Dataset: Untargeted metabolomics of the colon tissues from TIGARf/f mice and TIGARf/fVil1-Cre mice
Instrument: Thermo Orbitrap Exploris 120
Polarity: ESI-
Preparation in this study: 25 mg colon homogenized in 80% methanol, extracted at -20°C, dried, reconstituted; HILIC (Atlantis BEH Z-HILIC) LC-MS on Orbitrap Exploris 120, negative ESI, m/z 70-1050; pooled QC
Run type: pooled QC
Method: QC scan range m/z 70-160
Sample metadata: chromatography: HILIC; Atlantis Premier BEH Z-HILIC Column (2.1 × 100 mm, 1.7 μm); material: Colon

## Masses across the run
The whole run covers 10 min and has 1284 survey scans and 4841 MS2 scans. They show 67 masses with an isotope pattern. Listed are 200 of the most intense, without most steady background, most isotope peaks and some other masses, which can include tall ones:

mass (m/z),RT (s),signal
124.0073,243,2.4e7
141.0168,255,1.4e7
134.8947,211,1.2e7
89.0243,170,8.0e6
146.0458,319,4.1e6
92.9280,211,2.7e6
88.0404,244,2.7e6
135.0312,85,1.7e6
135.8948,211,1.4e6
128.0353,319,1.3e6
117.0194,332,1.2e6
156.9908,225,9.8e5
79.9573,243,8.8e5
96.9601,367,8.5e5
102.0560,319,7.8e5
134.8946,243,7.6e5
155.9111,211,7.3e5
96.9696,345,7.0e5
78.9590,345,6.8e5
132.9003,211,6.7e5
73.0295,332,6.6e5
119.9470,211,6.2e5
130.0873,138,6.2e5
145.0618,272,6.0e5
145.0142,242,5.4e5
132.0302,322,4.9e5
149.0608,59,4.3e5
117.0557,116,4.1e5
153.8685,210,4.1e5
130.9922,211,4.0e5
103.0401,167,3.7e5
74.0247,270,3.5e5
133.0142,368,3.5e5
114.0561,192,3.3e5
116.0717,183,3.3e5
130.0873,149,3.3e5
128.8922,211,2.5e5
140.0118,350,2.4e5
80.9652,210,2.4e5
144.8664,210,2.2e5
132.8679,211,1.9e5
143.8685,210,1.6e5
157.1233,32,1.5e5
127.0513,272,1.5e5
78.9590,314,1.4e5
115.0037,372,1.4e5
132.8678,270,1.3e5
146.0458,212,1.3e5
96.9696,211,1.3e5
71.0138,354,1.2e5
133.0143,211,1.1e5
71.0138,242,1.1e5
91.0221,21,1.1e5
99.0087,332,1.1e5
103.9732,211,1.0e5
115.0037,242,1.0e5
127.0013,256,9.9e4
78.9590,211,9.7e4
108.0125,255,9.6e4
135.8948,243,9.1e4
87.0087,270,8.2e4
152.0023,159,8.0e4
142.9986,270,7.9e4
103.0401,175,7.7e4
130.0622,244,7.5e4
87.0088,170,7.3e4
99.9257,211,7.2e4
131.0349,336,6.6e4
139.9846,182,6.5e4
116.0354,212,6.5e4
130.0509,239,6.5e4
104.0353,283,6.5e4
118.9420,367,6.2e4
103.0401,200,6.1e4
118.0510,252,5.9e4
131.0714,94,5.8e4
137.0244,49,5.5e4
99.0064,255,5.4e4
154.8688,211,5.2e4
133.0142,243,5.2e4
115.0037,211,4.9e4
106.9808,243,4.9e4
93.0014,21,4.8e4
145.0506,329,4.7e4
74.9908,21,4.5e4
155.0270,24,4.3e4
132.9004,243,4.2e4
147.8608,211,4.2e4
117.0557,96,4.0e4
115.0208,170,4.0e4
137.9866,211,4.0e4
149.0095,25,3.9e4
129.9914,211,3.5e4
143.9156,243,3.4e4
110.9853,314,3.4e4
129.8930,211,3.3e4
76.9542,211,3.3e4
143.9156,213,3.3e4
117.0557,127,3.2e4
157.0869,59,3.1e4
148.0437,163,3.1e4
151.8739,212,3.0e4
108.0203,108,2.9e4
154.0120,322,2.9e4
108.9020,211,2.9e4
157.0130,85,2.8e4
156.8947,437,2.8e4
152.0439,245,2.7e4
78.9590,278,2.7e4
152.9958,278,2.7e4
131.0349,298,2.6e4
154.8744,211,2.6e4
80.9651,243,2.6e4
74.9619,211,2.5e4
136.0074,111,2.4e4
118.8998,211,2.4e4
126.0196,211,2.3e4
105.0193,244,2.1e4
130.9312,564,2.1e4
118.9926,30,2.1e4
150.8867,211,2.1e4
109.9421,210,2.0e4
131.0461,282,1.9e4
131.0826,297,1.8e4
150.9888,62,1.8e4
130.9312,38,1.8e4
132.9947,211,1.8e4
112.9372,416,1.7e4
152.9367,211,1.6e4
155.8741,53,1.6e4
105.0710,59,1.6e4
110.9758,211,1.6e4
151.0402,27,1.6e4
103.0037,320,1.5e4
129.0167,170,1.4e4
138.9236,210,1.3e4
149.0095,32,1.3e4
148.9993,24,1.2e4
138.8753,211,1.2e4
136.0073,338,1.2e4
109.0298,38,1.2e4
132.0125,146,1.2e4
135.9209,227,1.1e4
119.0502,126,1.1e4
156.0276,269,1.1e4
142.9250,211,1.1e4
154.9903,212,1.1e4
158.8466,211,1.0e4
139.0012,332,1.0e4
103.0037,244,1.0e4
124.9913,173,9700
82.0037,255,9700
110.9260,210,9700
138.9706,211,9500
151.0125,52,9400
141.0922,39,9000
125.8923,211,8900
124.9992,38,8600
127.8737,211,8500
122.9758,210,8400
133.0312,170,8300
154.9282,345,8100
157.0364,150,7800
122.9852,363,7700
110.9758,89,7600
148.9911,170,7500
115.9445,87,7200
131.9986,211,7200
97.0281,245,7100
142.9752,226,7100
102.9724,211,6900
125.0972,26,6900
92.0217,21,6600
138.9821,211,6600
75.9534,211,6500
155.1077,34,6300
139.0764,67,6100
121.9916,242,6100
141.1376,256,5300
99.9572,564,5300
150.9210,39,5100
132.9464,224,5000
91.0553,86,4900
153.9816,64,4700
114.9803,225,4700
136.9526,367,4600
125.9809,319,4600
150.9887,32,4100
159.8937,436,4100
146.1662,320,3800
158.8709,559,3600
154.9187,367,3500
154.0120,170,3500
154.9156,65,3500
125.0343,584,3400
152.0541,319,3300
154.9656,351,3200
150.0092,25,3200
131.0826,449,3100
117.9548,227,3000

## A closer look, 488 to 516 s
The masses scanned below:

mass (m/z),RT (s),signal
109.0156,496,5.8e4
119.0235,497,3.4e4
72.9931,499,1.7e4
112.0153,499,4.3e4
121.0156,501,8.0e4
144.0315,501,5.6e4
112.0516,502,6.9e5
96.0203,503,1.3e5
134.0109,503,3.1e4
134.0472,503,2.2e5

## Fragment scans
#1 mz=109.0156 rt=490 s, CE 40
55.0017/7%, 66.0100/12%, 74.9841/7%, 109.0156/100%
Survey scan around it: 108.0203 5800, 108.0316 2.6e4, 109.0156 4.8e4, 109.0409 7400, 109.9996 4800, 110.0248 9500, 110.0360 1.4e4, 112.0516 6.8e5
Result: Likely formula C3H2N4O ([M-H]-, ion C3HN4O-).

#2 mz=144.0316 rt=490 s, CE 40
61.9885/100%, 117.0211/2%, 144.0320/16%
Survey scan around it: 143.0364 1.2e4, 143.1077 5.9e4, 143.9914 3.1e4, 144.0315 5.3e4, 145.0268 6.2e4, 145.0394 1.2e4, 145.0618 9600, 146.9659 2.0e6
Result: Ion formula probably C6H2N5-. Some main peaks are unassigned, so the spectrum may be mixed. The spectrum may be mixed.

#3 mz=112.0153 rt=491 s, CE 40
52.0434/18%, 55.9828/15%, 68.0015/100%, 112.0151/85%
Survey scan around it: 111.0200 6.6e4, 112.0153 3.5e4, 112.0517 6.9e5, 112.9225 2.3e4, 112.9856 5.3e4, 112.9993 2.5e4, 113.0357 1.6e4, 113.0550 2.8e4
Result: Likely formula C3H3N3O2 ([M-H]-, ion C3H2N3O2-). Confidence 0.73. The spectrum may be mixed.
Assigned peaks: 68.0015 = C2N2O-• | 112.0151 = precursor
Chance of each structure for C3H3N3O2 [M-H]-: Nitroimidazole, O=[N+]([O-])c1ncc[nH]1: 0.26 | 5-nitro-1H-imidazole, O=[N+]([O-])c1cnc[nH]1: 0.04 | not listed: 0.70

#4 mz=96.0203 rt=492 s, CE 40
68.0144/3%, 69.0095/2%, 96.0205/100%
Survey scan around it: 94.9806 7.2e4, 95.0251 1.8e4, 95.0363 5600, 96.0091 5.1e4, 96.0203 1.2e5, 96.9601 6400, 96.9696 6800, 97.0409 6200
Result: Likely formula C3H3N3O ([M-H]-, ion C3H2N3O-).

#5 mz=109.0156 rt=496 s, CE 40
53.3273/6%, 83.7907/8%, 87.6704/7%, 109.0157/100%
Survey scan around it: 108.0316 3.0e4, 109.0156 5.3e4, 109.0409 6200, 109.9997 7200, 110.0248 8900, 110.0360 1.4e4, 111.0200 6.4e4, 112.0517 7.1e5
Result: Ion formula C3HN4O-; adduct and structure open. This scan alone may not settle the call.

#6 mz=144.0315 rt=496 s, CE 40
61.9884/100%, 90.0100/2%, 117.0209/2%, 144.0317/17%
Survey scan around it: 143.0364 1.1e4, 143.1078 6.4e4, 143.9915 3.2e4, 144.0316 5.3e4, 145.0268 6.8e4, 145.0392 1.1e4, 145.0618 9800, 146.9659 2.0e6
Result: Ion formula probably C6H2N5-. Some main peaks are unassigned, so the spectrum may be mixed. The spectrum may be mixed.

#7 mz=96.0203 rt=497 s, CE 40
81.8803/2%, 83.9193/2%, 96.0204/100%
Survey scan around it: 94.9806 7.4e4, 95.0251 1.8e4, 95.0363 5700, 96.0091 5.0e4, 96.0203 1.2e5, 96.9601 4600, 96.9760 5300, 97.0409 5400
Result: Ion formula C3H2N3O-; adduct and structure open. This scan alone may not settle the call.

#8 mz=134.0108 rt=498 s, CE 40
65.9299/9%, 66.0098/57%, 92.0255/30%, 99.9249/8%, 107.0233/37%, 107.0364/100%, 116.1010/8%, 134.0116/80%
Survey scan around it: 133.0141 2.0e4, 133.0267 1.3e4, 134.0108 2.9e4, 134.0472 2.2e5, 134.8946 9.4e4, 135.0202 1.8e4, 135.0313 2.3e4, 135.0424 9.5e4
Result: Unknown. The spectrum may be mixed.

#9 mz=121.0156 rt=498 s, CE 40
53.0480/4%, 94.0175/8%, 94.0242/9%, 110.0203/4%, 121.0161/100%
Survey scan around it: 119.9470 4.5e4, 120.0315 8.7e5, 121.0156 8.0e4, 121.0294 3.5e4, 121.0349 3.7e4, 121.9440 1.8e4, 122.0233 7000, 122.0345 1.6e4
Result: Ion formula probably C4HN4O-. This scan alone may not settle the call. The spectrum may be mixed.

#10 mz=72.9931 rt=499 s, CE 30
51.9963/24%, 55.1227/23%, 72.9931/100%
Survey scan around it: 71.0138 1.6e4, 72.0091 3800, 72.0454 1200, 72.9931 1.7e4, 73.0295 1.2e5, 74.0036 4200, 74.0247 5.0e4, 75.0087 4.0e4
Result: Ion formula C2HO3-; adduct and structure open. This ion alone may not settle the call. The spectrum may be mixed.

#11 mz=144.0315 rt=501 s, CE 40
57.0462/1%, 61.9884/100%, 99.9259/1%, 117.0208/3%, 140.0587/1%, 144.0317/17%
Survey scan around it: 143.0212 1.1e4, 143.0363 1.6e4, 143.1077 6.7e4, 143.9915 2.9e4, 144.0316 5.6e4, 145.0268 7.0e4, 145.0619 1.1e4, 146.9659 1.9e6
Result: Ion formula probably C6H2N5-. Some main peaks are unassigned, so the spectrum may be mixed. The spectrum may be mixed.

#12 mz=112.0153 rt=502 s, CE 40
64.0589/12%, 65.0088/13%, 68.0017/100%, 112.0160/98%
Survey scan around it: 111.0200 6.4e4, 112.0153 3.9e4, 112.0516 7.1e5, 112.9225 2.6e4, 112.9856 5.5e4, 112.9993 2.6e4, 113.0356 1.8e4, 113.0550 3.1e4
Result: Likely formula C3H3N3O2 ([M-H]-, ion C3H2N3O2-). Confidence 0.73. The spectrum may be mixed.
Assigned peaks: 68.0017 = C2N2O-• | 112.0160 = precursor
Chance of each structure for C3H3N3O2 [M-H]-: Nitroimidazole, O=[N+]([O-])c1ncc[nH]1: 0.26 | 5-nitro-1H-imidazole, O=[N+]([O-])c1cnc[nH]1: 0.03 | not listed: 0.71

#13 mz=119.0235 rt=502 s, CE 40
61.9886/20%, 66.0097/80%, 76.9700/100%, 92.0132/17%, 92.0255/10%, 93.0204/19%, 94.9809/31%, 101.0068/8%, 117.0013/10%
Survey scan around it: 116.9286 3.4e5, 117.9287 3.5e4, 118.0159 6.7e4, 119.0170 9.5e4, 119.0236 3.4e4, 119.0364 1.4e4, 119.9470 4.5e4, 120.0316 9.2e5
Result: Unknown. The spectrum may be mixed.

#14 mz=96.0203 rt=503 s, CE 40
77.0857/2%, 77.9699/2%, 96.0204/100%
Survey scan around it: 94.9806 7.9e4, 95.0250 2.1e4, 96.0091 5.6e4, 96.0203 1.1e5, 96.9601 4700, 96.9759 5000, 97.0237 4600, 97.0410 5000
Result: Ion formula C3H2N3O-; adduct and structure open. This scan alone may not settle the call.

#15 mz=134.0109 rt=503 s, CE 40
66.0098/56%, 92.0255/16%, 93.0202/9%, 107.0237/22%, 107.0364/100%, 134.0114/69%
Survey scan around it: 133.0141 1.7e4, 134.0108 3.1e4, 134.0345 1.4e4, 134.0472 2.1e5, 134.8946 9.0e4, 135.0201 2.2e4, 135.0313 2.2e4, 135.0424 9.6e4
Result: Unknown. The spectrum may be mixed.

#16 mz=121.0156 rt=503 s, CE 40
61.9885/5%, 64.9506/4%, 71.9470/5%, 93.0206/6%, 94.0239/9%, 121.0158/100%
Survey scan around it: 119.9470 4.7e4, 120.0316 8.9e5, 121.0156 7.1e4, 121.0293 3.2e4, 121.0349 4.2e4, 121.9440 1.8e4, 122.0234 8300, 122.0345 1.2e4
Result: Ion formula probably C4HN4O-. This scan alone may not settle the call. The spectrum may be mixed.

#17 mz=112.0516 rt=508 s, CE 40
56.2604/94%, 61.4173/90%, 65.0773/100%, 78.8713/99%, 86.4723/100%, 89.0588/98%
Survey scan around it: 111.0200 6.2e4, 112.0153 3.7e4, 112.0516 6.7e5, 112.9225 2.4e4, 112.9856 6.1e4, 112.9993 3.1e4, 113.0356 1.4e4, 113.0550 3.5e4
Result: Ion formula probably C4H6N3O-. Some main peaks are unassigned, so the spectrum may be mixed.

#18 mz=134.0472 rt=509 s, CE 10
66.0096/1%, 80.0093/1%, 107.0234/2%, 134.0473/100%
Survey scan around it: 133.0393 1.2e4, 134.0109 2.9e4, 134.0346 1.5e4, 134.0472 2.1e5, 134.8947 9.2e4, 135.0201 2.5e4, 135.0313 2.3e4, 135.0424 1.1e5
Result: Ion formula C5H4N5-; adduct and structure open. Confidence 0.99.

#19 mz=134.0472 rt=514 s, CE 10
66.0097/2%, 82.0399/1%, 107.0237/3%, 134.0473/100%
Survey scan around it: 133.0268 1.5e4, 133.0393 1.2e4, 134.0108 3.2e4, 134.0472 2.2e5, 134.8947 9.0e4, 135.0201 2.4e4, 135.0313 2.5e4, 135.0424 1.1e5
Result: Ion formula C5H4N5-; adduct and structure open. Confidence 0.99.

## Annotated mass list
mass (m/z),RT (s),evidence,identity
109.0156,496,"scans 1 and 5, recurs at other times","probably C3H2N4O [M-H]- (perhaps background, or a peak's tail)"
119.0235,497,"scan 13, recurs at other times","unknown (perhaps background, or a peak's tail)"
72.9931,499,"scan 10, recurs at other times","probably C2HO3- (the spectrum may be mixed) (perhaps background, or a peak's tail)"
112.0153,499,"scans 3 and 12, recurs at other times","probably C3H3N3O2 [M-H]- (the spectrum may be mixed) (perhaps background, or a peak's tail)"
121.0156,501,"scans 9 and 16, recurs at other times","tentatively C4HN4O- (the spectrum may be mixed) (perhaps background, or a peak's tail)"
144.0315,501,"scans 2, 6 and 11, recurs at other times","tentatively C6H2N5- (the spectrum may be mixed) (perhaps background, or a peak's tail)"
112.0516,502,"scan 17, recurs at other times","tentatively C4H6N3O- (the spectrum may be mixed) (perhaps background, or a peak's tail)"
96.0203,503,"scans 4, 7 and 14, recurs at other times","probably C3H3N3O [M-H]- (perhaps background, or a peak's tail)"
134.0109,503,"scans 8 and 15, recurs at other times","unknown (perhaps background, or a peak's tail)"
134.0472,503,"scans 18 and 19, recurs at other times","C5H4N5- (perhaps background, or a peak's tail)"